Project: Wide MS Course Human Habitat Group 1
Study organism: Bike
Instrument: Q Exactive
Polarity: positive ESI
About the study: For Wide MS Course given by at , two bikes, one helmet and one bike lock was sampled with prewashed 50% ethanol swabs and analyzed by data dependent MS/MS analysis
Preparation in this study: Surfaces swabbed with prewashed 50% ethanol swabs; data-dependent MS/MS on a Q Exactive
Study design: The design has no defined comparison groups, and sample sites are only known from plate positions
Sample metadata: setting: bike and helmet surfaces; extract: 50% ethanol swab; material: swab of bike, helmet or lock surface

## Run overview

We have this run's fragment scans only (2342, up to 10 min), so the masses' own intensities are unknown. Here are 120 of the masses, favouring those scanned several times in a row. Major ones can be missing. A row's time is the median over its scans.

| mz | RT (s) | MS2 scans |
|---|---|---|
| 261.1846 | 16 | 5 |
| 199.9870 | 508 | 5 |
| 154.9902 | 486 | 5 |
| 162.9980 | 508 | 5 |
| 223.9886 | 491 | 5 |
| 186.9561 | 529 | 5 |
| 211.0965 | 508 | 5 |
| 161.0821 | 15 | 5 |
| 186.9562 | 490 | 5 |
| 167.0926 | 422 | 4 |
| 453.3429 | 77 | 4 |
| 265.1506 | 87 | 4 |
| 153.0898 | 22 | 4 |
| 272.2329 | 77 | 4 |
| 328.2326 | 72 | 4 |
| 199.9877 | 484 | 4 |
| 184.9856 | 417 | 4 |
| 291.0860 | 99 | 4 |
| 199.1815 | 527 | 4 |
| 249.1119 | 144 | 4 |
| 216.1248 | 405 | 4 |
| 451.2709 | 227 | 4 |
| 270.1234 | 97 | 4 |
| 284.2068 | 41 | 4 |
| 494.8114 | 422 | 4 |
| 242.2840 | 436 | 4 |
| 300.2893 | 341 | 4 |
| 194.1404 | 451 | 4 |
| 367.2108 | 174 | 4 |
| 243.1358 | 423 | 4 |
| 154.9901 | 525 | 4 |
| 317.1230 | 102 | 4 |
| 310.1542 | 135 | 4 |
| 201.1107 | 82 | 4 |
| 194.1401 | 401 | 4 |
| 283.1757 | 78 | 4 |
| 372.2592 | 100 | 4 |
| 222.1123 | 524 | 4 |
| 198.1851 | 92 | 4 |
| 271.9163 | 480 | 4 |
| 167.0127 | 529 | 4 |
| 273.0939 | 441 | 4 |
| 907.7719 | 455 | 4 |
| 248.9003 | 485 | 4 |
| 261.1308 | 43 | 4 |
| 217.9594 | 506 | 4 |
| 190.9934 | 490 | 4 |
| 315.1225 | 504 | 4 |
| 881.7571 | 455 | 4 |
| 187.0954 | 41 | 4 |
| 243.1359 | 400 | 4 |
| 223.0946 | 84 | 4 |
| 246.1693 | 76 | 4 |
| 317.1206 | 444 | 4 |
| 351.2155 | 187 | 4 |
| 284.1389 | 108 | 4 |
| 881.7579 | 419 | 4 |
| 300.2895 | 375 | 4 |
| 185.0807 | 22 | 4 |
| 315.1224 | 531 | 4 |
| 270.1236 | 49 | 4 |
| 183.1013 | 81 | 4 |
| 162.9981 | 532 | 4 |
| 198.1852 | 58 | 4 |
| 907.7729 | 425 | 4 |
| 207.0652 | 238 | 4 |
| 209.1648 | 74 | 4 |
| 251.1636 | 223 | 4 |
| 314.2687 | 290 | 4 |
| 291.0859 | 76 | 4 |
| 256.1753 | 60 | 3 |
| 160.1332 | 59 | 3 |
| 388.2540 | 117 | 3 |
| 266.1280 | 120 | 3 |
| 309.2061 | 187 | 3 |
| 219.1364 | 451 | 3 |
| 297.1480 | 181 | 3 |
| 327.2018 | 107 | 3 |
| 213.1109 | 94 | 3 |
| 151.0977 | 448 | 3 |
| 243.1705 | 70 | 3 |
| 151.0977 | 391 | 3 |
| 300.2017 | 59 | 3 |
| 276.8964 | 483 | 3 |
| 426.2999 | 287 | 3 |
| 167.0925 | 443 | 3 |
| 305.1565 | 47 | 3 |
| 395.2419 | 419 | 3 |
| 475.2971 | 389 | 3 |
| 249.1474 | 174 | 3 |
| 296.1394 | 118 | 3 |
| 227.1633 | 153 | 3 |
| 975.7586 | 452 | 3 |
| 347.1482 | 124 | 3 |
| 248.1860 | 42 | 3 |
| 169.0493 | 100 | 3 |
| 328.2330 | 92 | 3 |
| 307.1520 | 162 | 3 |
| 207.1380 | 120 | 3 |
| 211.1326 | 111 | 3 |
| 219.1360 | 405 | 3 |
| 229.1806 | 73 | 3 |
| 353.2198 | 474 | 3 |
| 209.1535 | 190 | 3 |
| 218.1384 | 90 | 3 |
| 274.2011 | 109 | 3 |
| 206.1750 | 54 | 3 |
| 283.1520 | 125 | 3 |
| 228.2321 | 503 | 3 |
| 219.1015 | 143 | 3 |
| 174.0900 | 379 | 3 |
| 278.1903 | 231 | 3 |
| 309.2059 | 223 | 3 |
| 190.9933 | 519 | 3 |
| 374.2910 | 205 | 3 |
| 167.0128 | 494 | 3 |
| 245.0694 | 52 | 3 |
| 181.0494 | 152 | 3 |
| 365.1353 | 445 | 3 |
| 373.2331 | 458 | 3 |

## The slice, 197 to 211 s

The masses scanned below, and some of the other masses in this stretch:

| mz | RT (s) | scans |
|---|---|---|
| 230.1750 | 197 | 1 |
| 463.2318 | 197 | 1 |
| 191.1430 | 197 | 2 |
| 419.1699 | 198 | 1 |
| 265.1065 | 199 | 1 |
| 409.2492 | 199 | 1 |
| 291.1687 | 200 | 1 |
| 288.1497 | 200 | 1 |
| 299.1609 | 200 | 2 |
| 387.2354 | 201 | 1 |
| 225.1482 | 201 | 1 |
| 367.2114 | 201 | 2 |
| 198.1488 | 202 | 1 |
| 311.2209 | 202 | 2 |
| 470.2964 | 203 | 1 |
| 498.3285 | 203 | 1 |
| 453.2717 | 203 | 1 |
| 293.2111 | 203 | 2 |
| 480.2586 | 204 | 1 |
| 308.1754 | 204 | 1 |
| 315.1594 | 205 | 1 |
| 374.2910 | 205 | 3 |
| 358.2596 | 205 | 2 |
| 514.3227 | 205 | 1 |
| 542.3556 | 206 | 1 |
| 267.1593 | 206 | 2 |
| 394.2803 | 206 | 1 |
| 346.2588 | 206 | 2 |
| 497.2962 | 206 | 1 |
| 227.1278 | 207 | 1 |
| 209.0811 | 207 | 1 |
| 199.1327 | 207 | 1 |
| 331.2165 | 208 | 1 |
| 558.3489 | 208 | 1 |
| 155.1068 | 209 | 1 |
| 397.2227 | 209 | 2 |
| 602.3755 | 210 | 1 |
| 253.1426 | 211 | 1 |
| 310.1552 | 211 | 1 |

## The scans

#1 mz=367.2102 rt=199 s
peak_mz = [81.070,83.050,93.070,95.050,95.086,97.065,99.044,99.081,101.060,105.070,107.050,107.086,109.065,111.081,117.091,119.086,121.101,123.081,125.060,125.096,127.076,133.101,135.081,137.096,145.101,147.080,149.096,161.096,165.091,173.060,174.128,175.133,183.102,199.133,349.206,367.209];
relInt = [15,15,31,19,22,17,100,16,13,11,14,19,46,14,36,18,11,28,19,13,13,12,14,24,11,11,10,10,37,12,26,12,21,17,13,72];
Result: Fragments with one fitting formula: 174.128 C12H16N+, 145.101 C11H13+, 137.096 C9H13O+, 135.081 C9H11O+, 133.101 C10H13+, 127.076 C7H11O2+, 125.096 C8H13O+, 125.060 C7H9O2+, 123.081 C8H11O+, 119.086 C9H11+, 117.091 C6H13O2+, 111.081 C7H11O+, 109.065 C7H9O+, 107.086 C8H11+, 107.050 C7H7O+, 105.070 C8H9+, 101.060 C5H9O2+, 99.081 C6H11O+, 99.044 C5H7O2+, 97.065 C6H9O+, 95.086 C7H11+, 95.050 C6H7O+, 93.070 C7H9+, 83.050 C5H7O+, 81.070 C6H9+. Candidate ion formulas, none certain: C20H31O6+ 0.30.

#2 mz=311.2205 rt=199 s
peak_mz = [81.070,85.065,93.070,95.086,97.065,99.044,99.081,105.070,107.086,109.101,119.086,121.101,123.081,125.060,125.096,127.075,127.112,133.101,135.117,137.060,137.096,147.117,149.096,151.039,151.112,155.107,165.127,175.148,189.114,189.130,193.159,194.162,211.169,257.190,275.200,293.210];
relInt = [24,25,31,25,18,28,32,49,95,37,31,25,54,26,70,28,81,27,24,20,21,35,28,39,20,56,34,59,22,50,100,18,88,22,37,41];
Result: The ion is C18H31O4+. (p = 1.00).
Peak formulas, by exact mass: 81.070 = C6H9+; 85.065 = C5H9O+; 93.070 = C7H9+; 95.086 = C7H11+; 97.065 = C6H9O+; 99.044 = C5H7O2+; 99.081 = C6H11O+; 105.070 = C8H9+; 107.086 = C8H11+; 109.101 = C8H13+; 119.086 = C9H11+; 123.081 = C8H11O+; 125.060 = C7H9O2+; 125.096 = C8H13O+; 127.075 = C7H11O2+; 127.112 = C8H15O+; 133.101 = C10H13+; 135.117 = C10H15+; 137.060 = C8H9O2+; 137.096 = C9H13O+; 147.117 = C11H15+; 149.096 = C10H13O+; 151.039 = C8H7O3+; 151.112 = C10H15O+; 155.107 = C9H15O2+; 165.127 = C11H17O+; 175.148 = C13H19+; 193.159 = C13H21O+; 211.169 = C13H23O2+; 257.190 = C18H25O+ (loss of 3 H2O); 275.200 = C18H27O2+ (loss of 2 H2O); 293.210 = C18H29O3+ (loss of H2O)

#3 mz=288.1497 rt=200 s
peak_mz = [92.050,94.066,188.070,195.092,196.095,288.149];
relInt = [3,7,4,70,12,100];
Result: [M+H]+ of C19H17N3; best candidate, uncertain: Triphenylguanidine, c1ccc(N=C(Nc2ccccc2)Nc2ccccc2)cc1. (p = 0.65). Likely class: Benzene and substituted derivatives.
Chance of each structure for C19H17N3 [M+H]+: Triphenylguanidine, c1ccc(N=C(Nc2ccccc2)Nc2ccccc2)cc1 65%; none of these 35%
Peak formulas, by exact mass: 92.050 = C6H6N+; 94.066 = C6H8N+; 195.092 = C13H11N2+ (loss of C6H7N); 288.149 = precursor

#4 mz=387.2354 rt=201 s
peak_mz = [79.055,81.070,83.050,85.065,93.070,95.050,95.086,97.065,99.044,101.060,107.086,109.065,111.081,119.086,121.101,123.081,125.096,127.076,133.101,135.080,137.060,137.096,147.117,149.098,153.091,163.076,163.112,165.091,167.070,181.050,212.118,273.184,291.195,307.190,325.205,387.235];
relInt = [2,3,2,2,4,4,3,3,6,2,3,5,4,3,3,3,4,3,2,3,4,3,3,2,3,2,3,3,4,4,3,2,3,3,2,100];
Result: Best ion formula, uncertain: C18H36NaO7+. Another ion of the same compound would help confirm this. (p = 0.69).
Peak formulas, by exact mass: 79.055 = C6H7+; 81.070 = C6H9+; 83.050 = C5H7O+; 85.065 = C5H9O+; 93.070 = C7H9+; 95.050 = C6H7O+; 95.086 = C7H11+; 97.065 = C6H9O+; 99.044 = C5H7O2+; 101.060 = C5H9O2+; 107.086 = C8H11+; 109.065 = C7H9O+; 111.081 = C7H11O+; 119.086 = C9H11+; 123.081 = C8H11O+; 125.096 = C8H13O+; 127.076 = C7H11O2+; 133.101 = C10H13+; 135.080 = C9H11O+; 137.060 = C8H9O2+; 137.096 = C9H13O+; 147.117 = C11H15+; 153.091 = C9H13O2+; 163.076 = C10H11O2+; 163.112 = C11H15O+; 165.091 = C10H13O2+; 167.070 = C9H11O3+; 291.195 = C18H27O3+; 387.235 = precursor

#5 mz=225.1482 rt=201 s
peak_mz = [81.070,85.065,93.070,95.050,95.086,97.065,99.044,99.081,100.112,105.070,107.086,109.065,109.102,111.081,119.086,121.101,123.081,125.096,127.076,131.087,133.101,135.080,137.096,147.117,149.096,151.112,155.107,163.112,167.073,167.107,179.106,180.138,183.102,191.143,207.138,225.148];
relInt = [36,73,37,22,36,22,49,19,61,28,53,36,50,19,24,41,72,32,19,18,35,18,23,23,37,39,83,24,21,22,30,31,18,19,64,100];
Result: Likely formula C13H20O3 ([M+H]+, ion C13H21O3+). (p = 0.79).
Peak formulas, by exact mass: 81.070 = C6H9+; 85.065 = C5H9O+; 93.070 = C7H9+; 95.050 = C6H7O+; 95.086 = C7H11+; 97.065 = C6H9O+; 99.044 = C5H7O2+; 99.081 = C6H11O+; 105.070 = C8H9+; 107.086 = C8H11+; 109.065 = C7H9O+; 109.102 = C8H13+; 111.081 = C7H11O+; 119.086 = C9H11+; 123.081 = C8H11O+; 125.096 = C8H13O+; 127.076 = C7H11O2+ (loss of C6H10O); 133.101 = C10H13+ (loss of C3H8O3); 135.080 = C9H11O+ (loss of C4H10O2); 137.096 = C9H13O+ (loss of C4H8O2); 147.117 = C11H15+ (loss of C2H6O3); 149.096 = C10H13O+ (loss of C3H8O2); 151.112 = C10H15O+ (loss of C3H6O2); 155.107 = C9H15O2+ (loss of C4H6O); 163.112 = C11H15O+ (loss of C2H6O2); 167.107 = C10H15O2+ (loss of C3H6O); 179.106 = C11H15O2+ (loss of C2H6O); 183.102 = C10H15O3+ (loss of C3H6); 207.138 = C13H19O2+ (loss of H2O); 225.148 = precursor

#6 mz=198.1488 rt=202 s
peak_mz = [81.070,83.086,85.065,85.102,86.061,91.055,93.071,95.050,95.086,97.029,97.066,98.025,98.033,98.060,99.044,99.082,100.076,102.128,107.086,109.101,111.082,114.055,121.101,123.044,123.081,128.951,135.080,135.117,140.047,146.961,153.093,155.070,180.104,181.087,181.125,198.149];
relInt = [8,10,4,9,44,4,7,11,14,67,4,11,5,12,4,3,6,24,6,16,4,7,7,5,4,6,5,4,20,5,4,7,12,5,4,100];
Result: Likely formula C11H19NO2 ([M+H]+, ion C11H20NO2+). (p = 0.81).
Chance of each structure for C11H19NO2 [M+H]+: N-hexyl-4-oxopent-2-enamide, CCCCCCNC(=O)C=CC(C)=O 12%; none of these 88%
Peak formulas, by exact mass: 81.070 = C6H9+; 83.086 = C6H11+; 85.065 = C5H9O+; 85.102 = C6H13+; 86.061 = C4H8NO+; 91.055 = C7H7+; 95.050 = C6H7O+; 95.086 = C7H11+; 97.029 = C5H5O2+; 98.060 = C5H8NO+; 99.044 = C5H7O2+ (loss of C6H13N); 100.076 = C5H10NO+ (loss of C6H10O); 102.128 = C6H16N+ (loss of C5H4O2); 107.086 = C8H11+ (loss of C3H9NO2); 109.101 = C8H13+ (loss of C3H7NO2); 114.055 = C5H8NO2+ (loss of C6H12); 123.081 = C8H11O+ (loss of C3H9NO); 135.080 = C9H11O+; 135.117 = C10H15+ (loss of CH5NO2); 198.149 = precursor

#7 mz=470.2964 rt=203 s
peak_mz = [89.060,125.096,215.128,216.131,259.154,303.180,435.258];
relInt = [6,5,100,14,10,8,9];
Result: Likely formula C21H40O10 ([M+NH4]+, ion C21H44NO10+). (p = 0.96).
Chance of each structure for C21H40O10 [M+NH4]+: O=C(O)CCCCCCCC(=O)OCCOCCOCCOCCOCCOCCO (in silico) 21%; none of these 79%
Peak formulas, by exact mass: 89.060 = C4H9O2+; 125.096 = C8H13O+; 215.128 = C11H19O4+; 435.258 = C21H39O9+ (loss of H2O + NH3)

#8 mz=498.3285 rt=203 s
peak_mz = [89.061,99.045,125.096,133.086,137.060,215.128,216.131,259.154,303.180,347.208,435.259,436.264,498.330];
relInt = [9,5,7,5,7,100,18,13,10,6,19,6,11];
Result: Best ion formula, uncertain: C23H48NO10+. (p = 0.58).
Peak formulas, by exact mass: 99.045 = C5H7O2+; 125.096 = C8H13O+; 133.086 = C6H13O3+; 137.060 = C8H9O2+; 215.128 = C11H19O4+; 259.154 = C13H23O5+; 435.259 = C21H39O9+; 498.330 = precursor

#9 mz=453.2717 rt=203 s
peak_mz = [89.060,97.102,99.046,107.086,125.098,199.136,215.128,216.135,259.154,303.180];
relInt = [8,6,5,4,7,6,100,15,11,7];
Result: Likely formula C21H40O10 ([M+H]+, ion C21H41O10+). (p = 0.80).
Chance of each structure for C21H40O10 [M+H]+: O=C(CCCCCCCC(=O)OCCOCCOCCO)OCCOCCOCCO (in silico) 9%; O=C(CCCCCCCC(=O)OCCOCCOCCOCCO)OCCOCCO (in silico) 7%; none of these 84%
Peak formulas, by exact mass: 89.060 = C4H9O2+; 97.102 = C7H13+; 107.086 = C8H11+; 215.128 = C11H19O4+; 259.154 = C13H23O5+; 303.180 = C15H27O6+

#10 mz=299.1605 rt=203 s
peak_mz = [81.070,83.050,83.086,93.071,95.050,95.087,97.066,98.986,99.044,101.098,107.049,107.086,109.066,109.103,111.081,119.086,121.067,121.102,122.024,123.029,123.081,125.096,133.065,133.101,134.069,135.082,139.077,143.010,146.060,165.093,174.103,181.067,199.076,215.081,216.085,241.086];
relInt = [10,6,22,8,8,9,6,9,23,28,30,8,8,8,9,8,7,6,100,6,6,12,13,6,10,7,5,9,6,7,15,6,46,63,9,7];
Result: Best ion formula, uncertain: C12H28O6P+. A better scan would help confirm this.

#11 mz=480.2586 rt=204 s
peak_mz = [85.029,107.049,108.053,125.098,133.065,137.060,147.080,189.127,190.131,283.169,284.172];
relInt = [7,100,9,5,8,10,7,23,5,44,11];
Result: Level 3: C25H34O8 | [M+NH4]+ | 2-[1,7-bis(4-hydroxyphenyl)heptan-3-yloxy]-6-(hydroxymethyl)oxane-3,4,5-triol or isomer | OCC1OC(OC(CCCCc2ccc(O)cc2)CCc2ccc(O)cc2)C(O)C(O)C1O. Compound class: Diarylheptanoids.
Peak formulas, by exact mass: 85.029 = C4H5O2+; 107.049 = C7H7O+; 133.065 = C9H9O+; 147.080 = C10H11O+; 189.127 = C13H17O+; 283.169 = C19H23O2+

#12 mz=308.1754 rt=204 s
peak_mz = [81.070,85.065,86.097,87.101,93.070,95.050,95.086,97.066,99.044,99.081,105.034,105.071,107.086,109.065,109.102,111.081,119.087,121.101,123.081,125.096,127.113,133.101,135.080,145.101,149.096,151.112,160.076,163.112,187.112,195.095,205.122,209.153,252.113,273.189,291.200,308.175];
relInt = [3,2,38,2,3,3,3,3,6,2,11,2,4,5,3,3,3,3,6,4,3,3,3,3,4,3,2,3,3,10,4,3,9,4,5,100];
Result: Neutral losses: C4H8 to 252.113. Fragments with one fitting formula: 163.112 C11H15O+, 149.096 C10H13O+, 145.101 C11H13+, 135.080 C9H11O+, 133.101 C10H13+, 125.096 C8H13O+, 123.081 C8H11O+, 111.081 C7H11O+, 109.102 C8H13+, 109.065 C7H9O+, 107.086 C8H11+, 99.081 C6H11O+, 99.044 C5H7O2+, 95.086 C7H11+, 95.050 C6H7O+, 93.070 C7H9+, 86.097 C5H12N+, 85.065 C5H9O+, 81.070 C6H9+. Candidate ion formulas, none certain: C19H22N3O+ 0.38.

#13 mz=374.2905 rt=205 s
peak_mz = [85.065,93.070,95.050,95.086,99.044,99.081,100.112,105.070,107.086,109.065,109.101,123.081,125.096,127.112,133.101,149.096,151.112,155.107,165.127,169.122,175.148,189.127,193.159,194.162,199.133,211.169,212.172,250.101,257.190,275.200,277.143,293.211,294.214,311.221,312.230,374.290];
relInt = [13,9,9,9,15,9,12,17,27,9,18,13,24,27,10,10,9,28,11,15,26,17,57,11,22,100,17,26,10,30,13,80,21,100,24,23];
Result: Best ion formula, uncertain: C20H40NO5+. Another ion of the same compound would help confirm this. (p = 0.53).
Peak formulas, by exact mass: 85.065 = C5H9O+; 93.070 = C7H9+; 95.050 = C6H7O+; 95.086 = C7H11+; 99.044 = C5H7O2+; 99.081 = C6H11O+; 100.112 = C6H14N+; 105.070 = C8H9+; 107.086 = C8H11+; 109.065 = C7H9O+; 109.101 = C8H13+; 123.081 = C8H11O+; 125.096 = C8H13O+; 127.112 = C8H15O+; 133.101 = C10H13+; 149.096 = C10H13O+; 151.112 = C10H15O+; 155.107 = C9H15O2+; 165.127 = C11H17O+; 169.122 = C10H17O2+; 175.148 = C13H19+; 189.127 = C13H17O+; 193.159 = C13H21O+; 199.133 = C11H19O3+; 211.169 = C13H23O2+; 257.190 = C18H25O+; 275.200 = C18H27O2+; 293.211 = C18H29O3+; 311.221 = C18H31O4+; 374.290 = precursor

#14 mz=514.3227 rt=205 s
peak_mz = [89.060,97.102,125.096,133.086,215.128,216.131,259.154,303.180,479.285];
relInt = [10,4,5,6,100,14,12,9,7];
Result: Likely formula C23H44O11 ([M+NH4]+, ion C23H48NO11+). (p = 0.87).
Chance of each structure for C23H44O11 [M+NH4]+: O=C(O)CCCCCCCC(=O)OCCOCCOCCOCCOCCOCCOCCO (in silico) 15%; O=C(CCCCCCCC(=O)OCCOCCOCCOCCO)OCCOCCOCCO (in silico) 7%; none of these 78%
Peak formulas, by exact mass: 89.060 = C4H9O2+; 97.102 = C7H13+; 125.096 = C8H13O+; 133.086 = C6H13O3+; 215.128 = C11H19O4+; 259.154 = C13H23O5+; 479.285 = C23H43O10+ (loss of H2O + NH3)

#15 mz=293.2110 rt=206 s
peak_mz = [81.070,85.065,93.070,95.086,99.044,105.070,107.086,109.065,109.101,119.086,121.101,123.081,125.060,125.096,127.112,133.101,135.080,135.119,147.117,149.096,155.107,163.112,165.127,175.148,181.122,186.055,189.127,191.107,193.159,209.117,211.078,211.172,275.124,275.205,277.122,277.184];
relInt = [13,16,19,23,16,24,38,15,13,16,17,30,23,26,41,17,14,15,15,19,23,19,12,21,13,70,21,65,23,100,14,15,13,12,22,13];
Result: The ion is C18H29O3+. (p = 0.99).
Peak formulas, by exact mass: 81.070 = C6H9+; 85.065 = C5H9O+; 93.070 = C7H9+; 95.086 = C7H11+; 99.044 = C5H7O2+; 105.070 = C8H9+; 107.086 = C8H11+; 109.065 = C7H9O+; 109.101 = C8H13+; 119.086 = C9H11+; 123.081 = C8H11O+; 125.060 = C7H9O2+; 125.096 = C8H13O+; 127.112 = C8H15O+; 133.101 = C10H13+; 135.080 = C9H11O+; 147.117 = C11H15+; 149.096 = C10H13O+; 155.107 = C9H15O2+; 163.112 = C11H15O+; 165.127 = C11H17O+; 175.148 = C13H19+; 181.122 = C11H17O2+; 189.127 = C13H17O+; 191.107 = C12H15O2+; 193.159 = C13H21O+; 209.117 = C12H17O3+ (loss of C6H12)

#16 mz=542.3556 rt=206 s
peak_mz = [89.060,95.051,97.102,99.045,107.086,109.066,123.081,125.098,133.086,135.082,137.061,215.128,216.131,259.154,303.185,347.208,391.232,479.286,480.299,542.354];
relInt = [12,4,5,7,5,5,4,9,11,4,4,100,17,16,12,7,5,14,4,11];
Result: Likely formula C25H48O11 ([M+NH4]+, ion C25H52NO11+). (p = 0.84).
Peak formulas, by exact mass: 89.060 = C4H9O2+; 97.102 = C7H13+; 99.045 = C5H7O2+; 107.086 = C8H11+; 123.081 = C8H11O+; 133.086 = C6H13O3+; 215.128 = C11H19O4+; 259.154 = C13H23O5+; 479.286 = C23H43O10+; 542.354 = precursor

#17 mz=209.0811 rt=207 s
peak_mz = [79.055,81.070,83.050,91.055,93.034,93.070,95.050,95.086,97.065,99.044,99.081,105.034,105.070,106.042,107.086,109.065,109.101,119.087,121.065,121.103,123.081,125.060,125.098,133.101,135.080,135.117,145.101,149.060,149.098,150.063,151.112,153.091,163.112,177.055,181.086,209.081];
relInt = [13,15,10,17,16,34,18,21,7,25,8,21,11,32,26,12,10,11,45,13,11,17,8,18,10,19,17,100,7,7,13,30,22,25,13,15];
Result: The ion is C11H13O4+. (p = 1.00).
Peak formulas, by exact mass: 79.055 = C6H7+; 81.070 = C6H9+; 83.050 = C5H7O+; 91.055 = C7H7+; 93.034 = C6H5O+; 93.070 = C7H9+; 95.050 = C6H7O+; 95.086 = C7H11+; 97.065 = C6H9O+; 99.044 = C5H7O2+; 105.034 = C7H5O+; 105.070 = C8H9+; 106.042 = C7H6O+•; 107.086 = C8H11+; 109.065 = C7H9O+; 109.101 = C8H13+ (loss of C3O4); 121.065 = C8H9O+ (loss of C3H4O3); 123.081 = C8H11O+ (loss of C3H2O3); 125.060 = C7H9O2+ (loss of C4H4O2); 135.080 = C9H11O+ (loss of C2H2O3); 149.060 = C9H9O2+ (loss of C2H4O2); 153.091 = C9H13O2+ (loss of C2O2); 177.055 = C10H9O3+ (loss of CH4O); 181.086 = C10H13O3+ (loss of CO); 209.081 = precursor

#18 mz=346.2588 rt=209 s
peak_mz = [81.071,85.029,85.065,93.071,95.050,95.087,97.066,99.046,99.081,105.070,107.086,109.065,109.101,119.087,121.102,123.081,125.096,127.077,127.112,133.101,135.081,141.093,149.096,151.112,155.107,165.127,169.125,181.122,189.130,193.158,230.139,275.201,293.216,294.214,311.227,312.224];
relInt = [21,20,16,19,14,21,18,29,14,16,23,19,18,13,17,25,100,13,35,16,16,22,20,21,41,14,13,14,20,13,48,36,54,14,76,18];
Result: The ion is C18H36NO5+. (p = 0.96).
Peak formulas, by exact mass: 85.029 = C4H5O2+; 85.065 = C5H9O+; 95.050 = C6H7O+; 99.081 = C6H11O+; 105.070 = C8H9+; 107.086 = C8H11+; 109.065 = C7H9O+; 109.101 = C8H13+; 123.081 = C8H11O+; 125.096 = C8H13O+; 127.112 = C8H15O+; 133.101 = C10H13+; 135.081 = C9H11O+; 149.096 = C10H13O+; 151.112 = C10H15O+; 155.107 = C9H15O2+; 165.127 = C11H17O+; 181.122 = C11H17O2+; 230.139 = C11H20NO4+; 275.201 = C18H27O2+

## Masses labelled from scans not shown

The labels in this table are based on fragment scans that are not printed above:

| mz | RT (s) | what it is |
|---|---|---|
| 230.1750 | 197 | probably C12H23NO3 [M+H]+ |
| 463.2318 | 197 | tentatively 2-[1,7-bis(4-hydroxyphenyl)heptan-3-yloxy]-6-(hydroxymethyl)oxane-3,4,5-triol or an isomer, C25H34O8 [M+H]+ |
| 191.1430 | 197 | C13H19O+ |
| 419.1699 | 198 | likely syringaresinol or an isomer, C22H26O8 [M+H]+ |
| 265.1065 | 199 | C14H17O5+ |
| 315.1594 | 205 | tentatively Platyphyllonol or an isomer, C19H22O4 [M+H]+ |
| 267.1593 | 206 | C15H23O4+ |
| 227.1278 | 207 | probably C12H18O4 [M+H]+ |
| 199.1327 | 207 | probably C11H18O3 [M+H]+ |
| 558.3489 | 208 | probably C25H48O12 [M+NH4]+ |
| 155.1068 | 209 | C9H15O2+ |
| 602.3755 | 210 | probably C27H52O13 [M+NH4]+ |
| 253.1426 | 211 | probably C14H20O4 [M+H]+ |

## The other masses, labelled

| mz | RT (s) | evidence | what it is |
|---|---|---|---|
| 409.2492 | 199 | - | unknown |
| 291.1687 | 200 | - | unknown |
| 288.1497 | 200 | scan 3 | tentatively Triphenylguanidine, C19H17N3 [M+H]+, usually a lab contaminant |
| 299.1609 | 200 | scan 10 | tentatively C12H28O6P+ |
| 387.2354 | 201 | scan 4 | tentatively C18H36NaO7+ |
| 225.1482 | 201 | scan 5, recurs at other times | probably C13H20O3 [M+H]+ (perhaps background, or a peak's tail) |
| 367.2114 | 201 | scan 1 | unknown |
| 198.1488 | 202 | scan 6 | probably C11H19NO2 [M+H]+ |
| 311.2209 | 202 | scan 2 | C18H31O4+ |
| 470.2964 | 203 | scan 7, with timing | probably [M+NH4]+ of the molecule that gives 453.2717 (C21H40O10) |
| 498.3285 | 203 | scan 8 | tentatively C23H48NO10+, in a PEG-type series, so probably a contaminant |
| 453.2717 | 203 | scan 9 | probably C21H40O10 [M+H]+ |
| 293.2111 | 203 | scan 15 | C18H29O3+ |
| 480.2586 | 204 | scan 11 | tentatively 2-[1,7-bis(4-hydroxyphenyl)heptan-3-yloxy]-6-(hydroxymethyl)oxane-3,4,5-triol or an isomer, C25H34O8 [M+NH4]+ |
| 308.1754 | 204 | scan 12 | unknown |
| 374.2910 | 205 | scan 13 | tentatively C20H40NO5+ |
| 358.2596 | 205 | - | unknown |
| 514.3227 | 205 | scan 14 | probably C23H44O11 [M+NH4]+ |
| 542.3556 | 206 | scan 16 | probably C25H48O11 [M+NH4]+, in a PEG-type series, so probably a contaminant |
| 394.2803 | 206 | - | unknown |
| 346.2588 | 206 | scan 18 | C18H36NO5+ |
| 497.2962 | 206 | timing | probably [M+H]+ of the molecule that gives 514.3227 (C23H44O11) |
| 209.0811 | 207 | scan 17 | C11H13O4+ |
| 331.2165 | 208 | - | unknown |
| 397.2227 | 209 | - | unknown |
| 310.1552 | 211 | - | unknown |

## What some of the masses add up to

- At 203 s, 2 masses probably come from one molecule, C21H40O10: 453.2717 [M+H]+ and 470.2964 [M+NH4]+.
- At 205 s, 2 masses probably come from one molecule, C23H44O11: 514.3227 [M+NH4]+ and 497.2962 [M+H]+.